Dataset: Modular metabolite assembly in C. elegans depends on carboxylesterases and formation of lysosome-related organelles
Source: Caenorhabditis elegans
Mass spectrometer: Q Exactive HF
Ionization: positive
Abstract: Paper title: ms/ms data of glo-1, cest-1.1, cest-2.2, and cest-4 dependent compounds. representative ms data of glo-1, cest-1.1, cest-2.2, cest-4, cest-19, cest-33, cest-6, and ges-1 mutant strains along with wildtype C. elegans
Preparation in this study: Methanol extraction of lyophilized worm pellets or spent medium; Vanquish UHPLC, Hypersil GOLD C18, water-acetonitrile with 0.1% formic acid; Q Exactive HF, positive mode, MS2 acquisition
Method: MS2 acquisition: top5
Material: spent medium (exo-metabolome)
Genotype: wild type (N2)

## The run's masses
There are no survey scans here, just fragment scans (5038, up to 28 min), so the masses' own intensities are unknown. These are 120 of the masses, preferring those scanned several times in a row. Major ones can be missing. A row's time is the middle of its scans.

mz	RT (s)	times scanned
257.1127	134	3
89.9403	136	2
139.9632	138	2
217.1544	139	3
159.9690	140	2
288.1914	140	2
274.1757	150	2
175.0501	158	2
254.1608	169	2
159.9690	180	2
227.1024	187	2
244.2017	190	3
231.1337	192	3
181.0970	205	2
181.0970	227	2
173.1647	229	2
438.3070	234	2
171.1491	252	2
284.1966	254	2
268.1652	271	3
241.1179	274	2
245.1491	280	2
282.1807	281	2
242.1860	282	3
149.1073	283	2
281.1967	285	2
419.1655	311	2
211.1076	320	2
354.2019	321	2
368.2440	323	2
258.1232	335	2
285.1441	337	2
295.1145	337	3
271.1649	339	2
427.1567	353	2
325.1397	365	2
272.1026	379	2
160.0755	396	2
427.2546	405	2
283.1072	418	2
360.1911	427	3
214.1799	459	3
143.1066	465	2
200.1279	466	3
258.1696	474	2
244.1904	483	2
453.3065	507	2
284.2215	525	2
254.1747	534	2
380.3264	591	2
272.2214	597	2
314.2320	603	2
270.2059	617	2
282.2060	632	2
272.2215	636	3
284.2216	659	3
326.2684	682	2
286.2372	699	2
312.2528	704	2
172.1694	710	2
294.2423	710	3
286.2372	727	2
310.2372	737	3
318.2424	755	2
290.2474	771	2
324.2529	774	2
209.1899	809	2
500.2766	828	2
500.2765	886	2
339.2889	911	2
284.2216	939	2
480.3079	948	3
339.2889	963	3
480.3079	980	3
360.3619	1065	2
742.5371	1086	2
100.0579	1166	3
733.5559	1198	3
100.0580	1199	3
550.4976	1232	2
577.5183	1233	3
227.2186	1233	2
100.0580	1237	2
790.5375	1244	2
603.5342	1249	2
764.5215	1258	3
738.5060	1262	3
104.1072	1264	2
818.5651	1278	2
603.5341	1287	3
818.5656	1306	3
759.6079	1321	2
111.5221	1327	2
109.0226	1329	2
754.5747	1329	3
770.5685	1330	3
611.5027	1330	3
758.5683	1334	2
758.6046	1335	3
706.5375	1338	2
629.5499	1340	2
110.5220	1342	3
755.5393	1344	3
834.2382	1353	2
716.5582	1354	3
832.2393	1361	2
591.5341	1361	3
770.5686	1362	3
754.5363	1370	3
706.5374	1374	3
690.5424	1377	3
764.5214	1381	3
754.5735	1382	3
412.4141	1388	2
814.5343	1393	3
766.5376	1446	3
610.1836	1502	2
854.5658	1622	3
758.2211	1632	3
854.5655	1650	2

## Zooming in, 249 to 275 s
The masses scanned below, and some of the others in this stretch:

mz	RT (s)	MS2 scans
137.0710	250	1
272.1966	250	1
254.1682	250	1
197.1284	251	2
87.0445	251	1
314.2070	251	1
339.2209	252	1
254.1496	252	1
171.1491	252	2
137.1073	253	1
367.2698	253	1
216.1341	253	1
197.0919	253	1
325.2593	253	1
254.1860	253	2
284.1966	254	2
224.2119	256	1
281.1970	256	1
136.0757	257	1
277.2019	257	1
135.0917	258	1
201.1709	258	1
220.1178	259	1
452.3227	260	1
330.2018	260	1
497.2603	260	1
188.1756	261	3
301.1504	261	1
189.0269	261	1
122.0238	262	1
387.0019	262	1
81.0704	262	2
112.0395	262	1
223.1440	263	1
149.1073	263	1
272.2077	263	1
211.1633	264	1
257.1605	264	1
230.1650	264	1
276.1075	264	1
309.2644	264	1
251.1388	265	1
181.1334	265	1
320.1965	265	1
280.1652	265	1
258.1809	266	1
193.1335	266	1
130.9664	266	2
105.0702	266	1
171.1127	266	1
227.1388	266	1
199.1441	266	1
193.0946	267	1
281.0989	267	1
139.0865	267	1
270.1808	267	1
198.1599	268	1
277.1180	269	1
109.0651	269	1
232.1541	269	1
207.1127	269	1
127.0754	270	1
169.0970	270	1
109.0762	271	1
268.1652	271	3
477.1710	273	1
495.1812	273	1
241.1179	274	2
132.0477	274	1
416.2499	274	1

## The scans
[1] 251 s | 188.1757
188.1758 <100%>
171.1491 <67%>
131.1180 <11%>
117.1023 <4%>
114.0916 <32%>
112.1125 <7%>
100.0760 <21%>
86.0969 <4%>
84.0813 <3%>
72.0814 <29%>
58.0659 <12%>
N8-Acetylspermidine, C9H21N3O, [M+H]+, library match (level 2). SMILES CC(O)=NCCCCNCCCN The isomer N1-Acetylspermidine (CC(=O)NCCCNCCCCN) fits about as well. Class: Organic acids and derivatives > Carboximidic acids and derivatives.
Peaks: 188.1758 C9H22N3O+ (precursor); 171.1491 C9H19N2O+ (loss of NH3); 131.1180 C6H15N2O+ (loss of C3H7N); 114.0916 C6H12NO+ (loss of C3H10N2); 112.1125 C7H14N+ (loss of C2H8N2O); 100.0760 C5H10NO+ (loss of C4H12N2); 84.0813 C5H10N+ (loss of C4H12N2O); 72.0814 C4H10N+ (loss of C5H12N2O); 58.0659 C3H8N+ (loss of C6H14N2O)

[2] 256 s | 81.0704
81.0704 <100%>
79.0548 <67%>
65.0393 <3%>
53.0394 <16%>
Mass differences fit C2H4 to 53.0394. Low-mass fragments fit 79.0548 C6H7+, 65.0393 C5H5+.

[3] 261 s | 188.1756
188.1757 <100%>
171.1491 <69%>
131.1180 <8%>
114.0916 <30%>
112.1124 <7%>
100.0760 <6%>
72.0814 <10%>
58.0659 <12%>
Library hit: N8-Acetylspermidine; C9H21N3O; [M+H]+; CC(O)=NCCCCNCCCN. Belongs to Carboximidic acids and derivatives.
Peaks: 188.1757 C9H22N3O+ (precursor); 171.1491 C9H19N2O+ (loss of NH3); 131.1180 C6H15N2O+ (*NCCCCN=C(C)O); 114.0916 C6H12NO+ (*CCCCN=C(C)O); 112.1124 C7H14N+ (loss of C2H8N2O); 100.0760 C5H10NO+ (*CCCN=C(C)O); 72.0814 C4H10N+ (loss of C5H12N2O); 58.0659 C3H8N+ (loss of C6H14N2O)

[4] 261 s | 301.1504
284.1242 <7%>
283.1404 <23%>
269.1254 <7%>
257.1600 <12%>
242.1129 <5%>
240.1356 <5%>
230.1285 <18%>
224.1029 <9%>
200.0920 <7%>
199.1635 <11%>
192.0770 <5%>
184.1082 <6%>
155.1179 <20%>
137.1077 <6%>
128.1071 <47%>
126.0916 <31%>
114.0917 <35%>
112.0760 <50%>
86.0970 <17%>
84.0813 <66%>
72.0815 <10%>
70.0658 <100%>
The ion is C12H21N4O5+. Estimated probability 0.95.
Peaks: 284.1242 C12H18N3O5+ (loss of NH3); 283.1404 C12H19N4O4+ (loss of H2O); 269.1254 C11H17N4O4+ (loss of CH4O); 240.1356 C11H18N3O3+ (loss of CH3NO2); 224.1029 C10H14N3O3+ (loss of C2H7NO2); 200.0920 C9H14NO4+ (loss of C3H7N3O); 192.0770 C9H10N3O2+; 184.1082 C8H14N3O2+ (loss of C4H7NO3); 155.1179 C8H15N2O+ (loss of C4H6N2O4); 137.1077 C8H13N2+ (loss of C4H8N2O5); 128.1071 C7H14NO+ (loss of C5H7N3O4); 126.0916 C7H12NO+ (loss of C5H9N3O4); 114.0917 C6H12NO+ (loss of C6H9N3O4); 112.0760 C6H10NO+ (loss of C6H11N3O4); 86.0970 C5H12N+; 84.0813 C5H10N+; 72.0815 C4H10N+; 70.0658 C4H8N+

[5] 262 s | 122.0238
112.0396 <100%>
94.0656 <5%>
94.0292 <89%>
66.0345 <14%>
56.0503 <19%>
The ion is C6H4NO2+. Possibly formed in the source. Some main peaks are unassigned, so the spectrum may be mixed.

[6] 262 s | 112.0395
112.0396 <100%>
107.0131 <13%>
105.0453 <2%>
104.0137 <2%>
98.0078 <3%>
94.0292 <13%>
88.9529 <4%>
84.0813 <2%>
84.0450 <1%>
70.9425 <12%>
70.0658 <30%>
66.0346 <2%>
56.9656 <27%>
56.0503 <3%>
Mass differences fit H2O to 94.0292. Low-mass fragments fit 94.0292 C5H4NO+.

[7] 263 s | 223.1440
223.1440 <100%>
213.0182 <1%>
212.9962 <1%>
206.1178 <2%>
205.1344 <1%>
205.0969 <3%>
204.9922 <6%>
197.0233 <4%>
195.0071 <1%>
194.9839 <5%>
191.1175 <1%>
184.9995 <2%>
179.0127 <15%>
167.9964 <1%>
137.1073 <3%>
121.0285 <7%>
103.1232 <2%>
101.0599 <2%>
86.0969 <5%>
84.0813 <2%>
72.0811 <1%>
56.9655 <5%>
Best ion formula, uncertain: C12H19N2O2+.

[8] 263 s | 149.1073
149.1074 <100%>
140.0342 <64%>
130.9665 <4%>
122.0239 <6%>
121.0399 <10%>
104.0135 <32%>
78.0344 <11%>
The ion is C9H13N2+. This ion alone may not settle the call.

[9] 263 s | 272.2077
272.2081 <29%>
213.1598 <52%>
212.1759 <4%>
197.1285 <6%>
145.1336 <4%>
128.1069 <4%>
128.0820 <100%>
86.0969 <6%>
Likely formula C12H25N5O2 ([M+H]+, ion C12H26N5O2+). Estimated probability 0.97. Likely class: Carboxylic acids and derivatives.
Peaks: 272.2081 C12H26N5O2+ (precursor); 213.1598 C11H21N2O2+ (loss of CH5N3); 212.1759 C11H22N3O+ (loss of CH4N2O); 197.1285 C10H17N2O2+ (loss of C2H9N3); 145.1336 C7H17N2O+ (loss of C5H9N3O); 128.1069 C7H14NO+ (loss of C5H12N4O); 128.0820 C5H10N3O+ (loss of C7H16N2O); 86.0969 C5H12N+ (loss of C7H14N4O2)
Structure candidates for C12H25N5O2 [M+H]+, most likely first: CC(=O)NCCCCCNC(=O)CCCN=C(N)N (in silico), p=0.17; none of these, p=0.83

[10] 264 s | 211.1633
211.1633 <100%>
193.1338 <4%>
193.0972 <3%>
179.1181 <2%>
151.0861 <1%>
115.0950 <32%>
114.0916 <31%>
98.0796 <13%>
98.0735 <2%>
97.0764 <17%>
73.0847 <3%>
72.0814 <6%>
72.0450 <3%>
No confident match or formula.

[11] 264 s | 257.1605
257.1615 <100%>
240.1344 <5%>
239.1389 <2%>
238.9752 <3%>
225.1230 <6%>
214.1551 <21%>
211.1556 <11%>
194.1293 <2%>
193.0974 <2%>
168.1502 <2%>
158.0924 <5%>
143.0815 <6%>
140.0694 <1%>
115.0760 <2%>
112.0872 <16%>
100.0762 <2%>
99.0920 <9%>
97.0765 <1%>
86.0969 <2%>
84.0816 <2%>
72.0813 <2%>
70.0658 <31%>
The ion is C11H21N4O3+. Estimated probability 0.99. Likely class: Carboxylic acids and derivatives.
Peaks: 257.1615 C11H21N4O3+ (precursor); 240.1344 C11H18N3O3+ (loss of NH3); 214.1551 C10H20N3O2+ (loss of HNCO); 211.1556 C10H19N4O+ (loss of CH2O2); 194.1293 C10H16N3O+ (loss of CH5NO2); 193.0974 C10H13N2O2+; 168.1502 C9H18N3+ (loss of C2H3NO3); 158.0924 C6H12N3O2+ (loss of C5H9NO); 143.0815 C6H11N2O2+ (loss of C5H10N2O); 115.0760 C6H11O2+ (loss of C5H10N4O); 112.0872 C5H10N3+ (loss of C6H11NO3); 100.0762 C5H10NO+ (loss of C6H11N3O2); 99.0920 C5H11N2+ (loss of C6H10N2O3); 97.0765 C5H9N2+ (loss of C6H12N2O3); 86.0969 C5H12N+ (loss of C6H9N3O3); 84.0816 C5H10N+ (loss of C6H11N3O3); 72.0813 C4H10N+ (loss of C7H11N3O3); 70.0658 C4H8N+ (loss of C7H13N3O3)

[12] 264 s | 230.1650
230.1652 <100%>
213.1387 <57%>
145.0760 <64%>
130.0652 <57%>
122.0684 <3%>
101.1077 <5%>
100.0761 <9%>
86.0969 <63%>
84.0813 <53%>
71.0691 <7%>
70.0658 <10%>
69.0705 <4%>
Likely formula C14H19N3 ([M+H]+, ion C14H20N3+). Estimated probability 0.72.
Peaks: 230.1652 C14H20N3+ (precursor); 213.1387 C14H17N2+ (loss of NH3); 145.0760 C9H9N2+ (loss of C5H11N); 130.0652 C9H8N+ (loss of C5H12N2); 101.1077 C5H13N2+ (loss of C9H7N); 86.0969 C5H12N+ (loss of C9H8N2); 84.0813 C5H10N+ (loss of C9H10N2); 70.0658 C4H8N+ (loss of C10H12N2); 69.0705 C5H9+ (loss of C9H11N3)

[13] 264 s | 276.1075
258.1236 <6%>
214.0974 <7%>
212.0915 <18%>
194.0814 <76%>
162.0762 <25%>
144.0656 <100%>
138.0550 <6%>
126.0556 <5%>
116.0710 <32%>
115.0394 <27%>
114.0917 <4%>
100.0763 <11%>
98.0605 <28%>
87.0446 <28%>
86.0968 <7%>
Likely formula C11H17NO7 ([M+H]+, ion C11H18NO7+). Estimated probability 0.98. Likely class: Carboxylic acids and derivatives.
Peaks: 212.0915 C10H14NO4+ (loss of CH2O2 + H2O); 194.0814 C10H12NO3+; 162.0762 C6H12NO4+ (loss of C5H6O3); 144.0656 C6H10NO3+ (loss of C5H8O4); 138.0550 C7H8NO2+ (loss of C4H10O5); 126.0556 C6H8NO2+ (loss of C5H10O5); 116.0710 C5H10NO2+ (loss of C6H8O5); 115.0394 C5H7O3+ (loss of C6H11NO4); 114.0917 C6H12NO+ (loss of C5H6O6); 100.0763 C5H10NO+ (loss of C6H8O6); 98.0605 C5H8NO+ (loss of C6H10O6); 87.0446 C4H7O2+ (loss of C7H11NO5); 86.0968 C5H12N+ (loss of C6H6O7)
Structure candidates for C11H17NO7 [M+H]+, most likely first: O=C(O)CCCC(=O)NC(CCCC(=O)O)C(=O)O (in silico), p=0.20; 2-[4-carboxybutanoyl(methyl)amino]pentanedioic acid, CN(C(=O)CCCC(=O)O)C(CCC(=O)O)C(=O)O, p=0.04; none of these, p=0.76

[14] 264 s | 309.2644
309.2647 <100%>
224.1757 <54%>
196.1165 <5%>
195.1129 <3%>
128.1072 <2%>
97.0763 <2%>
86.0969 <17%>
Tentative formulas, best first: C17H33N4O+, score 0.79. If right, neutral C17H32N4O, [M+H]+. Under C17H33N4O+: peaks explained: 224.1757 C12H22N3O+, 128.1072 C7H14NO+, 97.0763 C5H9N2+, 86.0969 C5H12N+.

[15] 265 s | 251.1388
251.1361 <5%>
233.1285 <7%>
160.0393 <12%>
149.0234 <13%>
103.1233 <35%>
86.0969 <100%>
Likely formula C13H18N2O3 ([M+H]+, ion C13H19N2O3+). Estimated probability 0.99. Likely class: Benzene and substituted derivatives.
Peaks: 233.1285 C13H17N2O2+ (loss of H2O); 149.0234 C8H5O3+ (loss of C5H14N2); 103.1233 C5H15N2+ (loss of C8H4O3); 86.0969 C5H12N+ (loss of C8H7NO3)
Structure candidates for C13H18N2O3 [M+H]+, most likely first: NCCCCCNC(=O)c1ccccc1C(=O)O (in silico), p=0.21; none of these, p=0.79

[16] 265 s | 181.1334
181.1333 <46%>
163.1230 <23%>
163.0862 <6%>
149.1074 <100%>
The ion is C10H17N2O+. Estimated probability 0.99.
Peaks: 181.1333 C10H17N2O+ (precursor); 163.1230 C10H15N2+ (loss of H2O); 149.1074 C9H13N2+ (loss of CH4O)

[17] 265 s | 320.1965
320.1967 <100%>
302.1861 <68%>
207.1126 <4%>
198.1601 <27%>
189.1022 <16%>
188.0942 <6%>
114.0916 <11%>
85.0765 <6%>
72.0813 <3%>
Best ion formula, uncertain: C17H26N3O3+.

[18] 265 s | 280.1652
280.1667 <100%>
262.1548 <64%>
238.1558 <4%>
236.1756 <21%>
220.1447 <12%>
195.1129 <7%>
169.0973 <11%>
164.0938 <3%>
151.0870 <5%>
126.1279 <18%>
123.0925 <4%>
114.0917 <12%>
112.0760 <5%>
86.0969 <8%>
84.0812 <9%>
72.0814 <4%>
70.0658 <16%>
Likely formula C14H21N3O3 ([M+H]+, ion C14H22N3O3+). Estimated probability 0.83.
Peaks: 280.1667 C14H22N3O3+ (precursor); 238.1558 C12H20N3O2+ (loss of C2H2O); 236.1756 C13H22N3O+ (loss of CO2); 220.1447 C12H18N3O+ (loss of C2H4O2); 195.1129 C10H15N2O2+ (loss of C4H7NO); 169.0973 C8H13N2O2+ (loss of C6H9NO); 151.0870 C8H11N2O+ (loss of C6H11NO2); 126.1279 C8H16N+ (loss of C6H6N2O3); 123.0925 C7H11N2+ (loss of C7H11NO3); 114.0917 C6H12NO+ (loss of C8H10N2O2); 112.0760 C6H10NO+ (loss of C8H12N2O2); 86.0969 C5H12N+ (loss of C9H10N2O3); 84.0812 C5H10N+ (loss of C9H12N2O3); 72.0814 C4H10N+; 70.0658 C4H8N+

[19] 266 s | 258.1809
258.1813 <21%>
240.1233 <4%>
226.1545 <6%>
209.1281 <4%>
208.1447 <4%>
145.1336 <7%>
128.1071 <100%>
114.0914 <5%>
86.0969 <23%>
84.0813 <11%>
Best ion formula, uncertain: C12H24N3O3+. Estimated probability 0.89.
Peaks: 258.1813 C12H24N3O3+ (precursor); 209.1281 C11H17N2O2+; 208.1447 C11H18N3O+; 145.1336 C7H17N2O+ (loss of C5H7NO2); 128.1071 C7H14NO+ (loss of C5H10N2O2); 114.0914 C6H12NO+ (loss of C6H12N2O2); 86.0969 C5H12N+ (loss of C7H12N2O3); 84.0813 C5H10N+ (loss of C7H14N2O3)

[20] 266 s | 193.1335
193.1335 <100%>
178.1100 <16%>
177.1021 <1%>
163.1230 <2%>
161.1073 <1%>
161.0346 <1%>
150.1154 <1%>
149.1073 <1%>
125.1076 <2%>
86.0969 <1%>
The ion is C11H17N2O+. Estimated probability 0.96.
Peaks: 193.1335 C11H17N2O+ (precursor); 178.1100 C10H14N2O+•; 177.1021 C10H13N2O+ (loss of CH4); 163.1230 C10H15N2+ (loss of CH2O); 161.1073 C10H13N2+ (loss of CH4O); 149.1073 C9H13N2+ (loss of C2H4O); 125.1076 C7H13N2+ (loss of C4H4O); 86.0969 C5H12N+ (loss of C6H5NO)

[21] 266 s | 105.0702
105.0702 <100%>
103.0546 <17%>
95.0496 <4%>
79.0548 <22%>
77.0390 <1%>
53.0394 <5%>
The ion is C8H9+. Estimated probability 1.00.
Peaks: 105.0702 C8H9+ (precursor); 79.0548 C6H7+ (loss of C2H2); 77.0390 C6H5+ (loss of C2H4); 53.0394 C4H5+ (loss of C4H4)

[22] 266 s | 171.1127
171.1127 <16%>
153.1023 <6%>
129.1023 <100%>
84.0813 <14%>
The ion is C8H15N2O2+. Estimated probability 1.00. Likely class: Carboxylic acids and derivatives.
Peaks: 171.1127 C8H15N2O2+ (precursor); 153.1023 C8H13N2O+ (loss of H2O); 129.1023 C6H13N2O+ (loss of C2H2O); 84.0813 C5H10N+ (loss of C3H5NO2)

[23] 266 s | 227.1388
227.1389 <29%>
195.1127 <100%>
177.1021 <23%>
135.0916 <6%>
Likely formula C11H18N2O3 ([M+H]+, ion C11H19N2O3+). Estimated probability 0.87.
Peaks: 227.1389 C11H19N2O3+ (precursor); 195.1127 C10H15N2O2+ (loss of CH4O); 177.1021 C10H13N2O+; 135.0916 C8H11N2+ (loss of C3H8O3)

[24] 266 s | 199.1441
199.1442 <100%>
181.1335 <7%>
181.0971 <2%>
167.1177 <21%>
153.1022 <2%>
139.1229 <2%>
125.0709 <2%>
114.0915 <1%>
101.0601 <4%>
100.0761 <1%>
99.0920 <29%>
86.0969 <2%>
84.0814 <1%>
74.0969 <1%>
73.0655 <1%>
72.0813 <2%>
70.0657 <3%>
The ion is C10H19N2O2+. Estimated probability 0.99.
Peaks: 199.1442 C10H19N2O2+ (precursor); 181.1335 C10H17N2O+ (loss of H2O); 167.1177 C9H15N2O+ (loss of CH4O); 153.1022 C8H13N2O+ (loss of C2H6O); 139.1229 C8H15N2+ (loss of C2H4O2); 125.0709 C6H9N2O+ (loss of C4H10O); 114.0915 C6H12NO+ (loss of C4H7NO); 101.0601 C5H9O2+ (loss of C5H10N2); 100.0761 C5H10NO+ (loss of C5H9NO); 99.0920 C5H11N2+ (loss of C5H8O2); 86.0969 C5H12N+ (loss of C5H7NO2); 84.0814 C5H10N+ (loss of C5H9NO2); 74.0969 C4H12N+ (loss of C6H7NO2); 73.0655 C4H9O+ (loss of C6H10N2O); 72.0813 C4H10N+ (loss of C6H9NO2); 70.0657 C4H8N+ (loss of C6H11NO2)

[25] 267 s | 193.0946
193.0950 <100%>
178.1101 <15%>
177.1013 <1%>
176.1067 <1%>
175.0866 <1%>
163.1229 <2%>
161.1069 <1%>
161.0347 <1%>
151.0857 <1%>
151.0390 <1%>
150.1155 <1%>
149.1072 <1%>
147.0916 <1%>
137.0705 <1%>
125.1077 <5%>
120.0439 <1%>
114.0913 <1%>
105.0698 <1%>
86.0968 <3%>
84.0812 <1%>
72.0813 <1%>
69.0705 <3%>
The ion is C8H14N2NaO2+. This ion alone may not settle the call.

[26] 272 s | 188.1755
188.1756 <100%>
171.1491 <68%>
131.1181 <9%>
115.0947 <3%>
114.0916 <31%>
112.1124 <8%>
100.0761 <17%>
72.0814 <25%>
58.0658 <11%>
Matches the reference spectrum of N8-Acetylspermidine. Formula C9H21N3O, ion [M+H]+, structure CC(O)=NCCCCNCCCN. The spectrum does not separate it from N1-Acetylspermidine (CC(=O)NCCCNCCCCN). Class: Organic acids and derivatives > Carboximidic acids and derivatives.
Peaks: 188.1756 C9H22N3O+ (precursor); 171.1491 C9H19N2O+ (loss of NH3); 131.1181 C6H15N2O+ (loss of C3H7N); 114.0916 C6H12NO+ (loss of C3H10N2); 112.1124 C7H14N+ (loss of C2H8N2O); 100.0761 C5H10NO+ (loss of C4H12N2); 72.0814 C4H10N+ (loss of C5H12N2O); 58.0658 C3H8N+ (loss of C6H14N2O)

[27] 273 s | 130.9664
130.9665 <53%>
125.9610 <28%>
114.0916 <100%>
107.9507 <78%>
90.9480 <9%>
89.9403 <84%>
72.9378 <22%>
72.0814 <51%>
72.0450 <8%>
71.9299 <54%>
Reads as iron adduct ion (FeC2H5NO2+). Estimated probability 0.97.

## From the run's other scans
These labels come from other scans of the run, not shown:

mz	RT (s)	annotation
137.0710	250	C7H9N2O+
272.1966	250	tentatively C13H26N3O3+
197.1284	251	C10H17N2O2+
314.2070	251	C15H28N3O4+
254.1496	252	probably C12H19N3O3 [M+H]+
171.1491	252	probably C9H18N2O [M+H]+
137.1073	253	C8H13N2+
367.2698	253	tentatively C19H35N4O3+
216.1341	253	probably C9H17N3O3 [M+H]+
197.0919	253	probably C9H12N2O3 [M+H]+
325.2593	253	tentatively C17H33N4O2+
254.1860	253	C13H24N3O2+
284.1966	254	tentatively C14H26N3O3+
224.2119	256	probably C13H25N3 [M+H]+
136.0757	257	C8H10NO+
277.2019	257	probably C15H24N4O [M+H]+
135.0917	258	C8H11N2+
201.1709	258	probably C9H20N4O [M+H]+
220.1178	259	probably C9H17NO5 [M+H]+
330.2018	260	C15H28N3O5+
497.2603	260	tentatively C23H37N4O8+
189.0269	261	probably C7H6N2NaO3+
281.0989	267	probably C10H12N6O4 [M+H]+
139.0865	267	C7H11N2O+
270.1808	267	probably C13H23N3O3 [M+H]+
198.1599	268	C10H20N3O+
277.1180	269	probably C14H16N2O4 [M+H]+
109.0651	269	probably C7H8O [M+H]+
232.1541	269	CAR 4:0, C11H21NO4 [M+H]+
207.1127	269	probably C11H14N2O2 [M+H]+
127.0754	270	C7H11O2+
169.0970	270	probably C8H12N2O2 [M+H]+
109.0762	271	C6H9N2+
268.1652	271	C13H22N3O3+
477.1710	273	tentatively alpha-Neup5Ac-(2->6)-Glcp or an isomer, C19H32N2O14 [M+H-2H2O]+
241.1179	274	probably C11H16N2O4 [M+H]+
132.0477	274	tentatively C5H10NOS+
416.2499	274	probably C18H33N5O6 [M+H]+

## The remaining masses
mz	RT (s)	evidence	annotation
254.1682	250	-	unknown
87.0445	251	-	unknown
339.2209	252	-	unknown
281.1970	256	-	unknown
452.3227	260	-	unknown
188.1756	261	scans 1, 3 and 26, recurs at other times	putatively N8-Acetylspermidine or an isomer, C9H21N3O [M+H]+ (perhaps background, or a peak's tail)
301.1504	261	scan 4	C12H21N4O5+
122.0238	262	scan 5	probably C6H4NO2+ (the spectrum may be mixed)
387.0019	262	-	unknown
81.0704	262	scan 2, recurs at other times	unknown (perhaps background, or a peak's tail)
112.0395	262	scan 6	unknown
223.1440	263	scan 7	tentatively C12H19N2O2+
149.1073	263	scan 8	probably C9H13N2+
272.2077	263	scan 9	probably C12H25N5O2 [M+H]+
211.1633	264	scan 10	unknown
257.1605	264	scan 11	C11H21N4O3+
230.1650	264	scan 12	probably C14H19N3 [M+H]+
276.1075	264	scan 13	probably C11H17NO7 [M+H]+
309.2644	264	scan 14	unknown
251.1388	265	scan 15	probably C13H18N2O3 [M+H]+
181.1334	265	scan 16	C10H17N2O+
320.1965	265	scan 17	tentatively C17H26N3O3+
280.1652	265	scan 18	probably C14H21N3O3 [M+H]+
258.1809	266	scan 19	tentatively C12H24N3O3+
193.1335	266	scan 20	C11H17N2O+
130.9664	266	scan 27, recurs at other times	probably an iron adduct ion (perhaps background, or a peak's tail)
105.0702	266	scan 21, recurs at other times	C8H9+ (perhaps background, or a peak's tail)
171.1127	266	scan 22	C8H15N2O2+
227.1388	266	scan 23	probably C11H18N2O3 [M+H]+
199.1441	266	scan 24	C10H19N2O2+
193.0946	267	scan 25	probably C8H14N2NaO2+
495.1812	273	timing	probably [M+H-H2O]+ of the molecule that gives 477.1710 (tentatively alpha-Neup5Ac-(2->6)-Glcp or an isomer)

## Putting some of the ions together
- At 273 s, 2 masses probably come from one molecule, tentatively alpha-Neup5Ac-(2->6)-Glcp or an isomer (C19H32N2O14): 477.1710 [M+H-2H2O]+ and 495.1812 [M+H-H2O]+.